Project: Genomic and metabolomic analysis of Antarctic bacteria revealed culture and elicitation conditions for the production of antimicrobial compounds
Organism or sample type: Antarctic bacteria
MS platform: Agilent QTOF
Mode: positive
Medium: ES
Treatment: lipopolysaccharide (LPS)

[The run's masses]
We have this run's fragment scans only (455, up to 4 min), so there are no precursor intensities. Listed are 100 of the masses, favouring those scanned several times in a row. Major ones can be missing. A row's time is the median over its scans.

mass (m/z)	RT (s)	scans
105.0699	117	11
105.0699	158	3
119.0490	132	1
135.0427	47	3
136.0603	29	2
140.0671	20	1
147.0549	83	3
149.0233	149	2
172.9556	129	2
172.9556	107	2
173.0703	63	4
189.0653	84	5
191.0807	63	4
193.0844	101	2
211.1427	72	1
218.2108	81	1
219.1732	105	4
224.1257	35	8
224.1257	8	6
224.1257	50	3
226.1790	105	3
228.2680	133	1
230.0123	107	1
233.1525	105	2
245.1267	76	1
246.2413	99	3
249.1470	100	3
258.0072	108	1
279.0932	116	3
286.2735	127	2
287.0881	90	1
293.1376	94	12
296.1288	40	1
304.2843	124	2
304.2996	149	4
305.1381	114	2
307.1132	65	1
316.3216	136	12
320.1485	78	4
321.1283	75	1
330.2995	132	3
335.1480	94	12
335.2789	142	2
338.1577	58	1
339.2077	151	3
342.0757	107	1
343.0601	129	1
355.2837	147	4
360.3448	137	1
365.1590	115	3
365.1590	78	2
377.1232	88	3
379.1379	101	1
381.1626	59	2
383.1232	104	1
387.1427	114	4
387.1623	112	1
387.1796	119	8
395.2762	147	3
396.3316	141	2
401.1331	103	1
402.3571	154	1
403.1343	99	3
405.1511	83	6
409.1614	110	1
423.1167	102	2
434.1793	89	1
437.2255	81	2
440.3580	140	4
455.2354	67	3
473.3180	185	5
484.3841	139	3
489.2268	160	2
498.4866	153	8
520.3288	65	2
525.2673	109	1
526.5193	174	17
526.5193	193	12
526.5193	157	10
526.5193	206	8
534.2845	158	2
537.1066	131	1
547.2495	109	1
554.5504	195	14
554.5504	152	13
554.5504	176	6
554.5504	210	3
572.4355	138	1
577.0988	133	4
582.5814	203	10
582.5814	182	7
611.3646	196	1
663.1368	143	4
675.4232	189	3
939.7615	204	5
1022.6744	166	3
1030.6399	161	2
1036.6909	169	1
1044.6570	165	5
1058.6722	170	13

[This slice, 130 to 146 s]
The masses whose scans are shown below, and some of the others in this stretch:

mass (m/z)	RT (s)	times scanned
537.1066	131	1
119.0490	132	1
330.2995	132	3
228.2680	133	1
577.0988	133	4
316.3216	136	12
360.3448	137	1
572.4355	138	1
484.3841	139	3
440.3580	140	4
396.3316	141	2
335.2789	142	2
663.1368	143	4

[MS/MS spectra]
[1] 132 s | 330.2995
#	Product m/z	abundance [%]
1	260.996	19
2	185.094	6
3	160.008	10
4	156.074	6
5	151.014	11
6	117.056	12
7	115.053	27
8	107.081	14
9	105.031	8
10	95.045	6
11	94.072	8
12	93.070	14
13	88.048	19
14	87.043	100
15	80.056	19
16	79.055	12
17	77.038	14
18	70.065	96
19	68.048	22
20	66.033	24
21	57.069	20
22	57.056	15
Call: Ion formula C19H40NO3+; adduct and structure open. This scan alone may not settle the call.
Peak assignments:
m/z 57.069 C4H9+
m/z 66.033 C4H4N+
m/z 68.048 C4H6N+
m/z 70.065 C4H8N+
m/z 77.038 C6H5+
m/z 79.055 C6H7+
m/z 87.043 C4H7O2+
m/z 93.070 C7H9+

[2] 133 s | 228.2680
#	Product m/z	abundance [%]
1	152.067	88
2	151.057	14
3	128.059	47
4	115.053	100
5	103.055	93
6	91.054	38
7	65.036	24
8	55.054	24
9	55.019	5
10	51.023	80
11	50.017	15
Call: Ion formula probably C15H34N+. Some main peaks are unassigned, so the spectrum may be mixed.

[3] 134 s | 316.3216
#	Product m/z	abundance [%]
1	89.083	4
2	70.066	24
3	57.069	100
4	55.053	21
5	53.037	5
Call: [M+H]+ of C19H41NO2; a weak lead is 2-[2-hydroxyethyl(pentadecyl)amino]ethanol, CCCCCCCCCCCCCCCN(CCO)CCO or something close to it. Class: Organonitrogen compounds.
Peak assignments:
m/z 53.037 C4H5+
m/z 55.053 C4H7+
m/z 57.069 C4H9+
m/z 70.066 C4H8N+

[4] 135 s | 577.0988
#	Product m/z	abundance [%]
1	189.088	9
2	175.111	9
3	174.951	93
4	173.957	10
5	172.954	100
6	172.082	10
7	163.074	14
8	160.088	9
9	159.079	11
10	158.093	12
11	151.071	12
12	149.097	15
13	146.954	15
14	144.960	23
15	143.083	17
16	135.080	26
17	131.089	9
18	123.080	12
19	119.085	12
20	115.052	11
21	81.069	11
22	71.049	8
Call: Ion formula probably C27H24Cl2N4NaO5+.
Ranked candidates for C27H24Cl2N4O5 [M+Na]+:
CN(C)c1ccc2c(c1)c(=O)n(-c1ccc(CC(NC(=O)c3c(Cl)cccc3Cl)C(=O)O)cc1)c(=O)n2C 0.48
something else 0.52
Peak assignments:
m/z 71.049 C4H7O+
m/z 119.085 C9H11+
m/z 123.080 C8H11O+
m/z 135.080 C9H11O+
m/z 144.960 C6H3Cl2+
m/z 149.097 C10H13O+
m/z 151.071 C4H11N2O4+
m/z 159.079 C11H11O+
m/z 174.951 C2HClN2NaO4+
m/z 175.111 C12H15O+

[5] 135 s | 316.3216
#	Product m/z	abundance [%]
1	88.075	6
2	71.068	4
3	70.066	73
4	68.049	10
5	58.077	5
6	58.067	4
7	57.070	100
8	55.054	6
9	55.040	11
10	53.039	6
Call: [M+H]+ of C19H41NO2; a weak lead is 2-[2-hydroxyethyl(pentadecyl)amino]ethanol, CCCCCCCCCCCCCCCN(CCO)CCO or something close to it. Class: Organonitrogen compounds.
Peak assignments:
m/z 53.039 C4H5+
m/z 55.054 C4H7+
m/z 57.070 C4H9+
m/z 68.049 C4H6N+
m/z 70.066 C4H8N+
m/z 88.075 C4H10NO+

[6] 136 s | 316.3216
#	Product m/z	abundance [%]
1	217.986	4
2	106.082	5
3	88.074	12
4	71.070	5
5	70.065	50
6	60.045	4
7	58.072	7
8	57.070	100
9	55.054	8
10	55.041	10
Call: [M+H]+ of C19H41NO2; a weak lead is 2-[2-hydroxyethyl(pentadecyl)amino]ethanol, CCCCCCCCCCCCCCCN(CCO)CCO or something close to it. Class: Organonitrogen compounds.
Peak assignments:
m/z 55.054 C4H7+
m/z 57.070 C4H9+
m/z 70.065 C4H8N+

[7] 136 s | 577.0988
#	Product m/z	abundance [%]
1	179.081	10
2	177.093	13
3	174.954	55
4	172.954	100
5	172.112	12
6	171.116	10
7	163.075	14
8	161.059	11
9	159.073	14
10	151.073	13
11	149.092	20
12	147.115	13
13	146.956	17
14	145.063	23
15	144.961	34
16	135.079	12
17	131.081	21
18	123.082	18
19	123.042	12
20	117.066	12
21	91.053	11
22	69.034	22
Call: Ion formula probably C27H24Cl2N4NaO5+.
Ranked candidates for C27H24Cl2N4O5 [M+Na]+:
CN(C)c1ccc2c(c1)c(=O)n(-c1ccc(CC(NC(=O)c3c(Cl)cccc3Cl)C(=O)O)cc1)c(=O)n2C 0.44
something else 0.56
Peak assignments:
m/z 69.034 C4H5O+
m/z 131.081 C5H11N2O2+
m/z 144.961 C6H3Cl2+
m/z 159.073 C4H12N2NaO3+
m/z 171.116 C13H15+
m/z 172.112 C12H14N+

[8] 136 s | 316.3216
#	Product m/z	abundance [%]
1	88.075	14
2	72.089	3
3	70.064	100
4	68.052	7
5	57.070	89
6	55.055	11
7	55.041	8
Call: [M+H]+ of C19H41NO2; a weak lead is 2-[2-hydroxyethyl(pentadecyl)amino]ethanol, CCCCCCCCCCCCCCCN(CCO)CCO or something close to it. Class: Organonitrogen compounds.
Peak assignments:
m/z 55.055 C4H7+
m/z 57.070 C4H9+
m/z 70.064 C4H8N+
m/z 88.075 C4H10NO+

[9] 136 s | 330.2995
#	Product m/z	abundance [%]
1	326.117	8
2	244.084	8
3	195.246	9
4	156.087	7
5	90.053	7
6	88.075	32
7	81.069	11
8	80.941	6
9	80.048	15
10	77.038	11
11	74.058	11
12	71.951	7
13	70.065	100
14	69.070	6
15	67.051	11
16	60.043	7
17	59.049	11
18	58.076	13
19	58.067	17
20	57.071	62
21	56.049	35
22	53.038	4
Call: C19H40NO3+; most likely C19H39NO3 as [M+H]+. No structure assigned.
Peak assignments:
m/z 53.038 C4H5+
m/z 56.049 C3H6N+
m/z 57.071 C4H9+
m/z 59.049 C3H7O+
m/z 60.043 C2H6NO+
m/z 69.070 C5H9+
m/z 70.065 C4H8N+
m/z 77.038 C6H5+
m/z 80.048 C5H6N+
m/z 81.069 C6H9+
m/z 88.075 C4H10NO+

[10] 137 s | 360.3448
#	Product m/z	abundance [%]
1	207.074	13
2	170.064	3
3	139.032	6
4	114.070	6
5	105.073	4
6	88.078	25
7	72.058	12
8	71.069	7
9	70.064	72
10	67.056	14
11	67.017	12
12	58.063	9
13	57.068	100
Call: Ion formula probably C21H46NO3+.
Peak assignments:
m/z 57.068 C4H9+
m/z 67.017 C4H3O+
m/z 70.064 C4H8N+

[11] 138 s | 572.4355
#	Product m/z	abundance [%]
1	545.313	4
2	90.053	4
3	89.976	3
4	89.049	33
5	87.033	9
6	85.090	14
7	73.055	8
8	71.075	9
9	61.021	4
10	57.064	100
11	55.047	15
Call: Ion formula C28H62NO10+; adduct and structure open. This scan alone may not settle the call. Some main peaks are unassigned, so the spectrum may be mixed.

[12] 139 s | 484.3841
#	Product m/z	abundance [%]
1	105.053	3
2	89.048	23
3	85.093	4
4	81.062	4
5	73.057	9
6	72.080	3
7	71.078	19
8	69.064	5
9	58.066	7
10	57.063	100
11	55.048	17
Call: Ion formula probably C24H54NO8+. This scan alone may not settle the call. Some main peaks are unassigned, so the spectrum may be mixed.

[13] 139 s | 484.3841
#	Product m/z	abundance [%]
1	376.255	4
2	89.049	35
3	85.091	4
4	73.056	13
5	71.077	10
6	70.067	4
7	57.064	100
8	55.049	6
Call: Ion formula probably C24H54NO8+. This scan alone may not settle the call. Some main peaks are unassigned, so the spectrum may be mixed.

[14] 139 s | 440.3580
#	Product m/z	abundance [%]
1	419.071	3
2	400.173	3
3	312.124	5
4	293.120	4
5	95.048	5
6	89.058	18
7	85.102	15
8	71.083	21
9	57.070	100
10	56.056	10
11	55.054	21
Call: C22H50NO7+; most likely C22H46O7 as [M+NH4]+. No structure assigned. Class: Organooxygen compounds.
Ranked candidates for C22H46O7 [M+NH4]+:
CCCCCCCCCCOCCOCCOCCOCCOCCOCCO 0.50
something else 0.50
Peak assignments:
m/z 55.054 C4H7+
m/z 57.070 C4H9+
m/z 85.102 C6H13+
m/z 89.058 C4H9O2+
m/z 95.048 C6H7O+

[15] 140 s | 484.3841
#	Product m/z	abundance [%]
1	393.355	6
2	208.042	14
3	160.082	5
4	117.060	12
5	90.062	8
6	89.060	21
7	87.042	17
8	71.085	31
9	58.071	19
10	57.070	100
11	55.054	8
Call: C24H54NO8+; most likely C24H50O8 as [M+NH4]+. No structure assigned. Class: Organooxygen compounds.
Ranked candidates for C24H50O8 [M+NH4]+:
CCCCCCCCCCOCCOCCOCCOCCOCCOCCOCCO 0.50
CC(C)CCCCCCCOCCOCCOCCOCCOCCOCCOCCO 0.05
CCCCCCCCOCCOCCOCCOCCOCCOCCOCCOCC 0.04
something else 0.41
Peak assignments:
m/z 55.054 C4H7+
m/z 57.070 C4H9+
m/z 71.085 C5H11+
m/z 87.042 C4H7O2+
m/z 89.060 C4H9O2+

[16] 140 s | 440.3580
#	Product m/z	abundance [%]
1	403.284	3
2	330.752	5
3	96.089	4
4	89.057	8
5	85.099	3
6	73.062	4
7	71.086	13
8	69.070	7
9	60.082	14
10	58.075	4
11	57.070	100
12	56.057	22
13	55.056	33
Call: [M+NH4]+ of C22H46O7; a weak lead is CCCCCCCCCCOCCOCCOCCOCCOCCOCCO or something close to it. This scan alone may not settle the call.
Peak assignments:
m/z 57.070 C4H9+
m/z 69.070 C5H9+
m/z 71.086 C5H11+

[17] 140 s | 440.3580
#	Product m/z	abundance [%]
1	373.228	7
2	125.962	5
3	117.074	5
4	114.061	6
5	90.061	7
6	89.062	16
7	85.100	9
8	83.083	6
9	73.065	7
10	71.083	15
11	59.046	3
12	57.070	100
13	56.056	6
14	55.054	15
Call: [M+NH4]+ of C22H46O7; a weak lead is CCCCCCCCCCOCCOCCOCCOCCOCCOCCO or something close to it. This scan alone may not settle the call.
Peak assignments:
m/z 55.054 C4H7+
m/z 57.070 C4H9+
m/z 73.065 C4H9O+
m/z 85.100 C6H13+

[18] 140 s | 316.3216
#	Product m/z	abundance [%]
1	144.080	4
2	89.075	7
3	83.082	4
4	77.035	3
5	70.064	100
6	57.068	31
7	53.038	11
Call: Ion formula C19H42NO2+; adduct and structure open. This scan alone may not settle the call.
Peak assignments:
m/z 53.038 C4H5+
m/z 57.068 C4H9+

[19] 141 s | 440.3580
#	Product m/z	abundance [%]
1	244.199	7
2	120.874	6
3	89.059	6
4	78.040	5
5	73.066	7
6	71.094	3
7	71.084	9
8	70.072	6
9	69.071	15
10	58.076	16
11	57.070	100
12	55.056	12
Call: [M+NH4]+ of C22H46O7; a weak lead is CCCCCCCCCCOCCOCCOCCOCCOCCOCCO or something close to it. This scan alone may not settle the call.
Peak assignments:
m/z 57.070 C4H9+
m/z 69.071 C5H9+
m/z 71.084 C5H11+
m/z 89.059 C4H9O2+

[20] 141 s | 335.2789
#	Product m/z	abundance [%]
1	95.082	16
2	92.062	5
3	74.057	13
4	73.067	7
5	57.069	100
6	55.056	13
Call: C18H39O5+; most likely C18H38O5 as [M+H]+. No structure assigned. Class: Organooxygen compounds. This scan alone may not settle the call.
Ranked candidates for C18H38O5 [M+H]+:
2-[2-[2-(2-decoxyethoxy)ethoxy]ethoxy]ethanol, CCCCCCCCCCOCCOCCOCCOCCO 0.42
2-[2-[2-[2-(3-methylnonoxy)ethoxy]ethoxy]ethoxy]ethanol, CCCCCCC(C)CCOCCOCCOCCOCCO 0.05
something else 0.53
Peak assignments:
m/z 57.069 C4H9+

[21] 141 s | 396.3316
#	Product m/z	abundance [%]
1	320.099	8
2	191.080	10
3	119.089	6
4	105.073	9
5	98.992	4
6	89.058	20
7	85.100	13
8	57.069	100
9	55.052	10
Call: Ion formula probably C20H46NO6+.
Ranked candidates for C20H42O6 [M+NH4]+:
2-[2-[2-[2-(2-decoxyethoxy)ethoxy]ethoxy]ethoxy]ethanol, CCCCCCCCCCOCCOCCOCCOCCOCCO 0.16
CCCCC(CC)CCCOCCOCCOCCOCCOCCO 0.06
CCCCCCC(C)CCOCCOCCOCCOCCOCCO 0.04
something else 0.74
Peak assignments:
m/z 57.069 C4H9+
m/z 85.100 C6H13+
m/z 89.058 C4H9O2+

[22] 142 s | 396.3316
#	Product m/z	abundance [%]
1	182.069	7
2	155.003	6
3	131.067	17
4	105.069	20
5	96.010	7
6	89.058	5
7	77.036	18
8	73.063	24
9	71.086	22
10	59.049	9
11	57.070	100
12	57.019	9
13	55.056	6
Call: C20H46NO6+; most likely C20H42O6 as [M+NH4]+. No structure assigned. This scan alone may not settle the call.
Ranked candidates for C20H42O6 [M+NH4]+:
2-[2-[2-[2-(2-decoxyethoxy)ethoxy]ethoxy]ethoxy]ethanol, CCCCCCCCCCOCCOCCOCCOCCOCCO 0.27
2-[2-[12-[2-(2-hydroxyethoxy)ethoxy]dodecoxy]ethoxy]ethanol, OCCOCCOCCCCCCCCCCCCOCCOCCO 0.06
something else 0.67
Peak assignments:
m/z 55.056 C4H7+
m/z 57.070 C4H9+
m/z 59.049 C3H7O+
m/z 71.086 C5H11+
m/z 105.069 C8H9+

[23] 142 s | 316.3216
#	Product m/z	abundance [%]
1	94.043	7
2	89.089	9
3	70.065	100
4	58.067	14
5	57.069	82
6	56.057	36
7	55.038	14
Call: Ion formula C19H42NO2+; adduct and structure open. This scan alone may not settle the call.
Ranked candidates for C19H41NO2 [M+H]+:
2-[2-hydroxyethyl(pentadecyl)amino]ethanol, CCCCCCCCCCCCCCCN(CCO)CCO 0.21
something else 0.79
Peak assignments:
m/z 57.069 C4H9+
m/z 70.065 C4H8N+

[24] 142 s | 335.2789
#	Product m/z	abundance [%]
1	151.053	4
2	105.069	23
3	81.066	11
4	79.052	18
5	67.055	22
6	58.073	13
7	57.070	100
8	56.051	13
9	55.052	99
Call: Ion formula C18H39O5+; adduct and structure open. This scan alone may not settle the call. Some main peaks are unassigned, so the spectrum may be mixed.

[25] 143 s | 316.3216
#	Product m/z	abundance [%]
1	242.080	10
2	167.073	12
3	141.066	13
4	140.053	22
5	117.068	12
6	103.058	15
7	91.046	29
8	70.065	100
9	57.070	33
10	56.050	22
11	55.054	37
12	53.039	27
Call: Ion formula probably C19H42NO2+. Class: Fatty Acyls. This scan alone may not settle the call.
Peak assignments:
m/z 53.039 C4H5+
m/z 55.054 C4H7+
m/z 57.070 C4H9+

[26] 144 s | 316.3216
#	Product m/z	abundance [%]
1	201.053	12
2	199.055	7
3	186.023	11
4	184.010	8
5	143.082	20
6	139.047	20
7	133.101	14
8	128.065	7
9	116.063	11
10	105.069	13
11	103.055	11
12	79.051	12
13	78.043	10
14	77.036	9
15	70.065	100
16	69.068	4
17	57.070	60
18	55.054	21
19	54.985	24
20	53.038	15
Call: Ion formula probably C19H42NO2+.
Peak assignments:
m/z 53.038 C4H5+
m/z 55.054 C4H7+
m/z 57.070 C4H9+
m/z 69.068 C5H9+

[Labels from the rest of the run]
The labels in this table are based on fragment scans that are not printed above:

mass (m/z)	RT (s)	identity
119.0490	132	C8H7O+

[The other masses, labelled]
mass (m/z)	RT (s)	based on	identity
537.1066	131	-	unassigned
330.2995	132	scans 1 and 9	probably C19H39NO3 [M+H]+
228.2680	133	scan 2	tentatively C15H34N+ (the spectrum may be mixed)
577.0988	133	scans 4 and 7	tentatively C27H24Cl2N4NaO5+
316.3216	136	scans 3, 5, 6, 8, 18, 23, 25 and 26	tentatively 2-[2-hydroxyethyl(pentadecyl)amino]ethanol or an isomer, C19H41NO2 [M+H]+, usually a lab contaminant
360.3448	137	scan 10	tentatively C21H46NO3+
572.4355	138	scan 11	probably C28H62NO10+ (the spectrum may be mixed)
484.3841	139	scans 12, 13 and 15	probably C24H50O8 [M+NH4]+
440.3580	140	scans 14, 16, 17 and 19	tentatively CCCCCCCCCCOCCOCCOCCOCCOCCOCCO or an isomer, C22H46O7 [M+NH4]+, usually a lab contaminant
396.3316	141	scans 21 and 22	probably C20H42O6 [M+NH4]+
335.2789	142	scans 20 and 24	probably C18H38O5 [M+H]+
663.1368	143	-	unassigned